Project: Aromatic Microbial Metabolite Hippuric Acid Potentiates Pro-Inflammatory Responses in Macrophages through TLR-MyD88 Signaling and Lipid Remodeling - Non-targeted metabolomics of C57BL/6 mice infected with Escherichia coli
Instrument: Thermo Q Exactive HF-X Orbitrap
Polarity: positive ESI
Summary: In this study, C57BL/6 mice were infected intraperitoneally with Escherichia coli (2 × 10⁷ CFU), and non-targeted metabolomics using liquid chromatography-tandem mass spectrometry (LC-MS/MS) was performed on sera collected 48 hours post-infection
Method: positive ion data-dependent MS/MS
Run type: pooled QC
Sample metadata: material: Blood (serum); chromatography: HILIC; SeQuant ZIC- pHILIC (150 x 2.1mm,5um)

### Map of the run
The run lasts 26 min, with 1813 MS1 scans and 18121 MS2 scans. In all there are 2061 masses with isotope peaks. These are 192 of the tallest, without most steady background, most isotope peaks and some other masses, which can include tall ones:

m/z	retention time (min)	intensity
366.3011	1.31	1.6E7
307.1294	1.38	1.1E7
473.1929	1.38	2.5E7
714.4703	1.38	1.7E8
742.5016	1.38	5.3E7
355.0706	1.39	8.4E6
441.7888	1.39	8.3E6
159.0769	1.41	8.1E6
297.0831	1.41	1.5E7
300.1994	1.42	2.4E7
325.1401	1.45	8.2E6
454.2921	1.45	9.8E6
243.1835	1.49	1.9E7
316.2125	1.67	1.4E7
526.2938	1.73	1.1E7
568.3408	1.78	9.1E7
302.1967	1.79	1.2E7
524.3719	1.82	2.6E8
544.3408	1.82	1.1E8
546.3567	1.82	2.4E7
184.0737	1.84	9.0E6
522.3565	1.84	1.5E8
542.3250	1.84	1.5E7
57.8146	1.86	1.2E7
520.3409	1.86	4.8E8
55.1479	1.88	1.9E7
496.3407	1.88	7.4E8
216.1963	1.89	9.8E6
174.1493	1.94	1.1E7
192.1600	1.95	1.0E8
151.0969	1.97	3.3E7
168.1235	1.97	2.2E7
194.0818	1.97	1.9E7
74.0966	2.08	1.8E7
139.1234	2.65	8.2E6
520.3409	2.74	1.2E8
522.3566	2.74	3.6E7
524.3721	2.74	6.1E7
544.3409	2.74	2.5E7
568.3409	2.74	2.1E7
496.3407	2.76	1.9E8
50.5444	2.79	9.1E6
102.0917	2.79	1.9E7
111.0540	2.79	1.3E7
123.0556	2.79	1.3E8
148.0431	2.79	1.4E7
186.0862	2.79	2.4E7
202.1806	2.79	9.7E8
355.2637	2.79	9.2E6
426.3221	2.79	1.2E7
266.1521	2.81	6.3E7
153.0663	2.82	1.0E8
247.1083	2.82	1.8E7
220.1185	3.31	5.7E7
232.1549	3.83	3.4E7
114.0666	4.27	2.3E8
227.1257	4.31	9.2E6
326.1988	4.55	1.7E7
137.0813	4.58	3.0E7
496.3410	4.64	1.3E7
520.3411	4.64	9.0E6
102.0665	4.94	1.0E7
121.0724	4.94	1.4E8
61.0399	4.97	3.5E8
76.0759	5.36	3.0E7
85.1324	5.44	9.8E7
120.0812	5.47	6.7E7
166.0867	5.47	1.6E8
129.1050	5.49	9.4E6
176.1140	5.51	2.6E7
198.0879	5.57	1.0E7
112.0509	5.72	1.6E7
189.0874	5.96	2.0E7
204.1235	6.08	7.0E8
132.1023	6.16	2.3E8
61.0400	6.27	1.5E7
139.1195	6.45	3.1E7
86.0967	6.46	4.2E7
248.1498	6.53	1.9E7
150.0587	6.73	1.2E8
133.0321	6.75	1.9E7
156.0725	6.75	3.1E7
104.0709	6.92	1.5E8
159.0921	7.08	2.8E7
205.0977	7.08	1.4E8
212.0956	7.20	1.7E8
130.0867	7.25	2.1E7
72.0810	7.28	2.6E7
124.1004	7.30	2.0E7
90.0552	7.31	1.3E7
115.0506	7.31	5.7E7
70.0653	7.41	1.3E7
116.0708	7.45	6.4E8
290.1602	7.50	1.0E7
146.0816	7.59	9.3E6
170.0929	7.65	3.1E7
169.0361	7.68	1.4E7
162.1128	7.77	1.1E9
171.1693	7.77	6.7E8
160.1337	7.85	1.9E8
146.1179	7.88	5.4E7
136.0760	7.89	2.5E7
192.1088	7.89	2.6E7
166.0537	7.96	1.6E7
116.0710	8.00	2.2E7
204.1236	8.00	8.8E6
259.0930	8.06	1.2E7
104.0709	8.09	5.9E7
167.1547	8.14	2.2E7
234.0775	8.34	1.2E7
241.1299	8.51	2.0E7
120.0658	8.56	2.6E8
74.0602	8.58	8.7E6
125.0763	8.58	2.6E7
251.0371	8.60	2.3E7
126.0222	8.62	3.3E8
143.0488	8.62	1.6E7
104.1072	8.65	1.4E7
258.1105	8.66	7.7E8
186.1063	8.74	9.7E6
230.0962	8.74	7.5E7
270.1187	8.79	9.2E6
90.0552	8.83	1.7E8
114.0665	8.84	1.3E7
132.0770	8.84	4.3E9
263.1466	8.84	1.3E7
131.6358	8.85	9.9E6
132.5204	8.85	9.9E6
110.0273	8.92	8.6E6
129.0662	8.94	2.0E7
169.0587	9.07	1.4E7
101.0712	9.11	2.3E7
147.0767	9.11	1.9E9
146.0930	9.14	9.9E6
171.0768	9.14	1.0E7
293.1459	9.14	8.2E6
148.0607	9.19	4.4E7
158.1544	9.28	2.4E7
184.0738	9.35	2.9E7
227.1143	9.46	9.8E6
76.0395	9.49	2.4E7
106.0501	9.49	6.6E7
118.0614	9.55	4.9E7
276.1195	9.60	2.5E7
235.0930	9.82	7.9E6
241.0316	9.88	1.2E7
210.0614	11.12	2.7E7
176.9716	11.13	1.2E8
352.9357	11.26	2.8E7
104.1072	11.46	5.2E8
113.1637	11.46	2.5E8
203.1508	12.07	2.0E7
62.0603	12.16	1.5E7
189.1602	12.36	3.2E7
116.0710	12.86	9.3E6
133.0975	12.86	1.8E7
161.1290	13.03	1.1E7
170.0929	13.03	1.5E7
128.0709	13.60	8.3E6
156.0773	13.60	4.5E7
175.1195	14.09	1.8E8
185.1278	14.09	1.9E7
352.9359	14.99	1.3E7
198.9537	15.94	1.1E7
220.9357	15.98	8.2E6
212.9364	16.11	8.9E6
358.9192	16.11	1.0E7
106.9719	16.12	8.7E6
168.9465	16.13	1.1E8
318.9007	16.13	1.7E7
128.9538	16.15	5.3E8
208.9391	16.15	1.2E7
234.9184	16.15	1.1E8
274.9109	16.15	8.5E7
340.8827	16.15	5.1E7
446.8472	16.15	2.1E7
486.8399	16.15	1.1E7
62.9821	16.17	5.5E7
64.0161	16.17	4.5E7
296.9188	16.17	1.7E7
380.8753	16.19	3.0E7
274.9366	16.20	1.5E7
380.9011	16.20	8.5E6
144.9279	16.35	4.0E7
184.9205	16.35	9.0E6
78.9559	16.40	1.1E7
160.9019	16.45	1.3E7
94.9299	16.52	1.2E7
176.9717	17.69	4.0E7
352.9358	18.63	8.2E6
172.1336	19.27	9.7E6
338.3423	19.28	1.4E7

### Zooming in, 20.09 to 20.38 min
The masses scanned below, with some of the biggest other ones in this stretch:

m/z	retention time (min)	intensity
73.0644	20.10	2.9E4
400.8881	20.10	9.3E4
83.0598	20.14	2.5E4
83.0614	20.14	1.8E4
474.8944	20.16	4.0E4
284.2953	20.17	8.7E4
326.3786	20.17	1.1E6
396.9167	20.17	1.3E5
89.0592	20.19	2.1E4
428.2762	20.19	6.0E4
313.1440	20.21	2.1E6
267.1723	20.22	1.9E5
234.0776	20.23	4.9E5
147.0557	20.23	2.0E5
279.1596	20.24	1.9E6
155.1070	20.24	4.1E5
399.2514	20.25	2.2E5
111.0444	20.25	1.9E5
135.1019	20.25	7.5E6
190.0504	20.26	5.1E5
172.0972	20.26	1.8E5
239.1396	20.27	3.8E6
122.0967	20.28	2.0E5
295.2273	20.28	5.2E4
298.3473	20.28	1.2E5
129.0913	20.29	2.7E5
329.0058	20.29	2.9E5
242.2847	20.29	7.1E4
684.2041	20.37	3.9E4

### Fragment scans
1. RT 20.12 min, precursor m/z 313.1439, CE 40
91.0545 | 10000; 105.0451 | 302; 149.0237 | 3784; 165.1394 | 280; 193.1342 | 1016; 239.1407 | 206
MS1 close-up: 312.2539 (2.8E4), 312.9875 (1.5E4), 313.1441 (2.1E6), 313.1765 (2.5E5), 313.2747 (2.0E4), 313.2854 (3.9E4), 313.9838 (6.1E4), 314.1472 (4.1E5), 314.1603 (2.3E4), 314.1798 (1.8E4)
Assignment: [M+H]+ of C19H20O4; probably Benzyl butyl phthalate, CCCCOC(=O)c1ccccc1C(=O)OCc1ccccc1 or a near isomer. Likely class: Benzene and substituted derivatives.
Annotated peaks: 91.0545 C7H7+; 149.0237 C8H5O3+

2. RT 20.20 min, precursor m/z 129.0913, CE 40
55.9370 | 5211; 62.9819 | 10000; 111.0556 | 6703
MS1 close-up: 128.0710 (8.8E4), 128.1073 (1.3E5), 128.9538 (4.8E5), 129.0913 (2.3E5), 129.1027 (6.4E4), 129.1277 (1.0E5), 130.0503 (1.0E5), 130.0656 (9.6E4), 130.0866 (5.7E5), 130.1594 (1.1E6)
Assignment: Ion formula C7H13O2+; adduct and structure open. The spectrum may be mixed.

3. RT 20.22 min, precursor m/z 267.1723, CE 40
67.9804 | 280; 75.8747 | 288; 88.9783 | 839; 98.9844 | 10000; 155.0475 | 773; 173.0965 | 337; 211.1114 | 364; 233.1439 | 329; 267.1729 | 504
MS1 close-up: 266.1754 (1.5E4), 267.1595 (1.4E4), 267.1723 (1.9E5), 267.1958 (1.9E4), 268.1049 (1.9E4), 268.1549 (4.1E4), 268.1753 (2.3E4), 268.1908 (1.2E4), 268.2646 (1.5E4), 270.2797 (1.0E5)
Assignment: Likely Tributyl phosphate, CCCCOP(=O)(OCCCC)OCCCC (C12H27O4P, [M+H]+).
Possible structures for C12H27O4P [M+H]+ (probability): Tributyl phosphate, CCCCOP(=O)(OCCCC)OCCCC: 90%; not listed: 10%
Annotated peaks: 98.9844 H4O4P+; 155.0475 C4H12O4P+; 267.1729 precursor

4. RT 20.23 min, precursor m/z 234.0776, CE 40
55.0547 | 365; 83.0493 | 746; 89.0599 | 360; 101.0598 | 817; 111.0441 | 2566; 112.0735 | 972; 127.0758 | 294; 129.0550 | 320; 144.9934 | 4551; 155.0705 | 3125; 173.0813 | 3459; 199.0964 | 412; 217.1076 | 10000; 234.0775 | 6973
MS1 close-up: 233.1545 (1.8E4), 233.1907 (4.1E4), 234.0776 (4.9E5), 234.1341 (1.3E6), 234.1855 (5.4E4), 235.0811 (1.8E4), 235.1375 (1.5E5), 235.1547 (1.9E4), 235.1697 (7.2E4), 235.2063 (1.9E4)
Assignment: Best ion formula, uncertain: C7H17NNaO4S+. The spectrum may be mixed.

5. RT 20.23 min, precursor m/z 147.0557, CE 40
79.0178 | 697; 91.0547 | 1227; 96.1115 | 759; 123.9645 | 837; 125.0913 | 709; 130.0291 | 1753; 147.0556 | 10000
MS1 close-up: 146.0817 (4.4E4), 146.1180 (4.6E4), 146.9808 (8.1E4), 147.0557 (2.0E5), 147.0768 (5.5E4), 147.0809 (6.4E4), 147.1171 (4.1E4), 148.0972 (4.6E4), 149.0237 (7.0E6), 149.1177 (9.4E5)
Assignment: Ion C8H7N2O+, likely [M+H]+ of C8H6N2O; structure open.
Possible structures for C8H6N2O [M+H]+ (probability): 2H-phthalazin-1-one, O=c1[nH]ncc2ccccc12: 7%; 4-quinazolinol, Oc1ncnc2ccccc12: 7%; 2-benzofuran-1,3-diimine, N=C1OC(=N)c2ccccc21: 6%; not listed: 80%
Annotated peaks: 79.0178 C5H3O+; 91.0547 C7H7+; 147.0556 precursor

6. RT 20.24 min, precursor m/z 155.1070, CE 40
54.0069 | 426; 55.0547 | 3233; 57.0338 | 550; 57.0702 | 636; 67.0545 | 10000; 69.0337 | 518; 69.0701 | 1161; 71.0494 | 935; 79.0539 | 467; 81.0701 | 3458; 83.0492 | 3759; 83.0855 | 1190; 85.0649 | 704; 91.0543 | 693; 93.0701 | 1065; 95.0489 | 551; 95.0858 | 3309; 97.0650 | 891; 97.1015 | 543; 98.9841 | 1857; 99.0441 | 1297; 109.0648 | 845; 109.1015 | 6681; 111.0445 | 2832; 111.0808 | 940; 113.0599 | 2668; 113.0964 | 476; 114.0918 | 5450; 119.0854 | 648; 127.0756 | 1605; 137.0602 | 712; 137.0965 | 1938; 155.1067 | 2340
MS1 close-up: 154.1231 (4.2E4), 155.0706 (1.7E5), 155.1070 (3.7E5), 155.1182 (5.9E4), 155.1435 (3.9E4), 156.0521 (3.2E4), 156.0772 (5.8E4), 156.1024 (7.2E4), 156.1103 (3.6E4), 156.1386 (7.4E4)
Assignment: Ion C9H15O2+, likely [M+H]+ of C9H14O2; structure open.
Annotated peaks: 55.0547 C4H7+; 57.0338 C3H5O+; 57.0702 C4H9+; 67.0545 C5H7+; 69.0337 C4H5O+; 69.0701 C5H9+; 71.0494 C4H7O+; 79.0539 C6H7+; 81.0701 C6H9+; 83.0492 C5H7O+; 83.0855 C6H11+; 85.0649 C5H9O+; 91.0543 C7H7+; 93.0701 C7H9+; 95.0489 C6H7O+; 95.0858 C7H11+; 97.0650 C6H9O+; 97.1015 C7H13+; 99.0441 C5H7O2+; 109.0648 C7H9O+; 109.1015 C8H13+; 111.0445 C6H7O2+; 111.0808 C7H11O+; 113.0599 C6H9O2+; 113.0964 C7H13O+; 119.0854 C9H11+; 127.0756 C7H11O2+; 137.0965 C9H13O+; 155.1067 precursor

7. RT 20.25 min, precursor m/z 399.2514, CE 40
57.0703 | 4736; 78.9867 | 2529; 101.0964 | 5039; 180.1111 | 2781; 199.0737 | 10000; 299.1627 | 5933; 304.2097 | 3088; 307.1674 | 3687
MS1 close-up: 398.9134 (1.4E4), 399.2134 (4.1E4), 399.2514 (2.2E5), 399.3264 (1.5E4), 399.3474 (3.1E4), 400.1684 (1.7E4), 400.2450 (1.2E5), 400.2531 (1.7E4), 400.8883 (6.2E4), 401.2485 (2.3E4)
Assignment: [M+H]+ of C18H39O7P; best candidate, uncertain: Tri(butoxyethyl)phosphate, CCCCOCCOP(=O)(OCCOCCCC)OCCOCCCC. Likely class: Organic phosphoric acids and derivatives.
Possible structures for C18H39O7P [M+H]+ (probability): Tri(butoxyethyl)phosphate, CCCCOCCOP(=O)(OCCOCCCC)OCCOCCCC: 69%; tris[1-(2-methylpropoxy)ethyl] phosphate, CC(C)COC(C)OP(=O)(OC(C)OCC(C)C)OC(C)OCC(C)C: 5%; not listed: 26%
Annotated peaks: 57.0703 C4H9+; 101.0964 C6H13O+; 199.0737 C6H16O5P+; 299.1627 C12H28O6P+

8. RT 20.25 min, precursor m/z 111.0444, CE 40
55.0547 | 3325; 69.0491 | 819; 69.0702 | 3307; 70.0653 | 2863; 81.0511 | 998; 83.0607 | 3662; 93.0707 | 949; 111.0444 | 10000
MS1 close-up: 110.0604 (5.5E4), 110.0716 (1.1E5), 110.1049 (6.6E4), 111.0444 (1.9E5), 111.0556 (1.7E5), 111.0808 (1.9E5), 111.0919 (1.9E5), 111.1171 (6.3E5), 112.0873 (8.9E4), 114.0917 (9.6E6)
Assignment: Low-mass fragments fit 55.0547 C4H7+. The spectrum may be mixed.

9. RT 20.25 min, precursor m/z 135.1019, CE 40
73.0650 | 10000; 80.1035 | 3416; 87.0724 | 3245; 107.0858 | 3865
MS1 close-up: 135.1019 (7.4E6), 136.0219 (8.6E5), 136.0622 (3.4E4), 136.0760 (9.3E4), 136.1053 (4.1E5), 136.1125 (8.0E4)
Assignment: Ion C6H15O3+, likely [M+H]+ of C6H14O3; structure open. Some main peaks are unassigned, so the spectrum may be mixed.

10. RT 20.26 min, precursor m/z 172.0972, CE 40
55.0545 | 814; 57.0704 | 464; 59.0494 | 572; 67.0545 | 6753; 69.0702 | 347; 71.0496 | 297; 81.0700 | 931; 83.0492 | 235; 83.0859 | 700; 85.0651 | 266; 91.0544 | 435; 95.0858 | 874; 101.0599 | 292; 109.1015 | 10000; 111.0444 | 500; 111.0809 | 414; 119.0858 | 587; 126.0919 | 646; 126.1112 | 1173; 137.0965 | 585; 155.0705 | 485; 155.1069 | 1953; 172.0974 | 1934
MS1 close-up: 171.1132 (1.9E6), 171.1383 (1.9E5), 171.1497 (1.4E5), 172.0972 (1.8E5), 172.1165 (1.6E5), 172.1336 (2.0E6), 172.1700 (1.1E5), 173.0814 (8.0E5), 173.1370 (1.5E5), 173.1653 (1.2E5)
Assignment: Ion formula C8H14NO3+; adduct and structure open. The spectrum may be mixed.

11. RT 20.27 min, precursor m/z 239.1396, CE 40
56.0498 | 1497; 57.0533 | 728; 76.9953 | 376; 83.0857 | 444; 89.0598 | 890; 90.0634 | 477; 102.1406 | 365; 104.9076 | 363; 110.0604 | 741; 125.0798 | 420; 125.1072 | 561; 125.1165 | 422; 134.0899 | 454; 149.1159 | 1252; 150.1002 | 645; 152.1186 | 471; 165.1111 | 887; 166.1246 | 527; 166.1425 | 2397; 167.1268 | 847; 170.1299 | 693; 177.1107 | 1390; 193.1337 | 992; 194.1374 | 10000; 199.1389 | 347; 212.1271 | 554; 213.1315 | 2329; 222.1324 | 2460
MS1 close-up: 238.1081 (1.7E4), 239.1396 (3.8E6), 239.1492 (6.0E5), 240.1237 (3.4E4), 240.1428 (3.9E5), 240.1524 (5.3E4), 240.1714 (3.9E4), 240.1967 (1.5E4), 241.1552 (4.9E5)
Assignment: Best ion formula, uncertain: C12H19N2O3+. This spectrum alone may not be enough to confirm it. Some main peaks are unassigned, so the spectrum may be mixed.

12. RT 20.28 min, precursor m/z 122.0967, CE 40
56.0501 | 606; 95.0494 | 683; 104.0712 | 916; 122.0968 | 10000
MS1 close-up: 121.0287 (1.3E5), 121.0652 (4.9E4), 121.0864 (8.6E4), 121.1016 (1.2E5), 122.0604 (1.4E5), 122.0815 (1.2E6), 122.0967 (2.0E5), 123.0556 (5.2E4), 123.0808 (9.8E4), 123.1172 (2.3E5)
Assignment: Best ion formula, uncertain: C8H12N+. The spectrum may be mixed.

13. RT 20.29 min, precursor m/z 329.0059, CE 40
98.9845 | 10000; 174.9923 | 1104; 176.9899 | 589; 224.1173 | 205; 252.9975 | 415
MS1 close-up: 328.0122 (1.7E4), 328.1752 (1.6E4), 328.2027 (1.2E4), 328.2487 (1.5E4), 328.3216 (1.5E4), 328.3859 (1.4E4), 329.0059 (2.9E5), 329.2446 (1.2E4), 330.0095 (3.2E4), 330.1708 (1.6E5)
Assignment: Ion formula C9H19Cl3O4P+; adduct and structure open. Likely class: Organic phosphoric acids and derivatives. What was isolated is the M+2 isotope of that ion.

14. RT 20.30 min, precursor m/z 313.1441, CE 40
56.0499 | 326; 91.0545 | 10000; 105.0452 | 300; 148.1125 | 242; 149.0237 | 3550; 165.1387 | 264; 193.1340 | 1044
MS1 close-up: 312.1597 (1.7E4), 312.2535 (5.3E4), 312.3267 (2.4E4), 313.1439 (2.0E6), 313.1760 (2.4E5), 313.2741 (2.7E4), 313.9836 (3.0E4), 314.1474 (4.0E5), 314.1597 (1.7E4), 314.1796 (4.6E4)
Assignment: [M+H]+ of C19H20O4; probably Benzyl butyl phthalate, CCCCOC(=O)c1ccccc1C(=O)OCc1ccccc1 or a near isomer.
Annotated peaks: 91.0545 C7H7+; 149.0237 C8H5O3+

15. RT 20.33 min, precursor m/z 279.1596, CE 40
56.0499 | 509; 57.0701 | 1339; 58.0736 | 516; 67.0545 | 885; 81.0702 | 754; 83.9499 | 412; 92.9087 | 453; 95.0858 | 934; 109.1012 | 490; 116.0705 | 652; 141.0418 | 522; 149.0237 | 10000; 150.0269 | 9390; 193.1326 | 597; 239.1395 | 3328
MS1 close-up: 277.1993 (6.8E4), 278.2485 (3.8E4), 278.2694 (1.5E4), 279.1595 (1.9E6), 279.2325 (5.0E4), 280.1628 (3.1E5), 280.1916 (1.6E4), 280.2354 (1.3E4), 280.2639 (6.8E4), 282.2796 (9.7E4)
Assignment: Ion C16H23O4+, likely [M+H]+ of C16H22O4; structure open. Some main peaks are unassigned, so the spectrum may be mixed.

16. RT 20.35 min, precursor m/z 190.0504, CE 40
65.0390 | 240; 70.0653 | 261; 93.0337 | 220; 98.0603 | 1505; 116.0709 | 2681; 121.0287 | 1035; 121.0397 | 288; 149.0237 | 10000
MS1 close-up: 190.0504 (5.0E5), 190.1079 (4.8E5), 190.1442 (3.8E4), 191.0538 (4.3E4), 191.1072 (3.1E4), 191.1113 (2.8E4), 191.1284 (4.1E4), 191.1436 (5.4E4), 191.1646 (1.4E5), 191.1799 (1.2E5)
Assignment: Best ion formula, uncertain: C10H8NO3+. The spectrum may be mixed.
Annotated peaks: 121.0287 C7H5O2+; 149.0237 C8H5O3+

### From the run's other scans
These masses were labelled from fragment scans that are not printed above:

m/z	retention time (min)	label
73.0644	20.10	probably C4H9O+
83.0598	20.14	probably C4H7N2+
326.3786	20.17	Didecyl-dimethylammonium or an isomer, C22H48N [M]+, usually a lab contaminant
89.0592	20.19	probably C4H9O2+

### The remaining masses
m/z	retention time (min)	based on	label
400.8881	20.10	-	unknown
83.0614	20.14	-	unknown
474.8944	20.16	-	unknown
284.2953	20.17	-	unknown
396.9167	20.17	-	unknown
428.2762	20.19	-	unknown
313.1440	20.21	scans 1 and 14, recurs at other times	likely Benzyl butyl phthalate or an isomer, C19H20O4 [M+H]+, usually a lab contaminant (perhaps background, or a peak's tail)
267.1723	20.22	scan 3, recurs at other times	likely Tributyl phosphate, C12H27O4P [M+H]+, usually a lab contaminant (perhaps background, or a peak's tail)
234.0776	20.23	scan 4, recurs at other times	tentatively C7H17NNaO4S+ (the spectrum may be mixed) (perhaps background, or a peak's tail)
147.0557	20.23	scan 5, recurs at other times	probably C8H6N2O [M+H]+ (perhaps background, or a peak's tail)
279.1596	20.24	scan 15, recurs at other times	probably C16H22O4 [M+H]+ (the spectrum may be mixed) (perhaps background, or a peak's tail)
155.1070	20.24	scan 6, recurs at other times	probably C9H14O2 [M+H]+ (perhaps background, or a peak's tail)
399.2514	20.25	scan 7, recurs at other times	tentatively Tri(butoxyethyl)phosphate, C18H39O7P [M+H]+, usually a lab contaminant (perhaps background, or a peak's tail)
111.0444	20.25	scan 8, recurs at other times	unknown (perhaps background, or a peak's tail)
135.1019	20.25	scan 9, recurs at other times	probably C6H14O3 [M+H]+ (the spectrum may be mixed) (perhaps background, or a peak's tail)
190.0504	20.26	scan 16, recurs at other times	tentatively C10H8NO3+ (the spectrum may be mixed) (perhaps background, or a peak's tail)
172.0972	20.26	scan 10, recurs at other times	probably C8H14NO3+ (the spectrum may be mixed) (perhaps background, or a peak's tail)
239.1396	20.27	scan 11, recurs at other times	tentatively C12H19N2O3+ (the spectrum may be mixed) (perhaps background, or a peak's tail)
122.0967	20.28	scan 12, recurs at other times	tentatively C8H12N+ (the spectrum may be mixed) (perhaps background, or a peak's tail)
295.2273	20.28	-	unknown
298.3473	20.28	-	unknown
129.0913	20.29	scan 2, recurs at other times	probably C7H13O2+ (the spectrum may be mixed) (perhaps background, or a peak's tail)
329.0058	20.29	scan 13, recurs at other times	perhaps an isotope peak of C9H19Cl3O4P+ (perhaps background, or a peak's tail)
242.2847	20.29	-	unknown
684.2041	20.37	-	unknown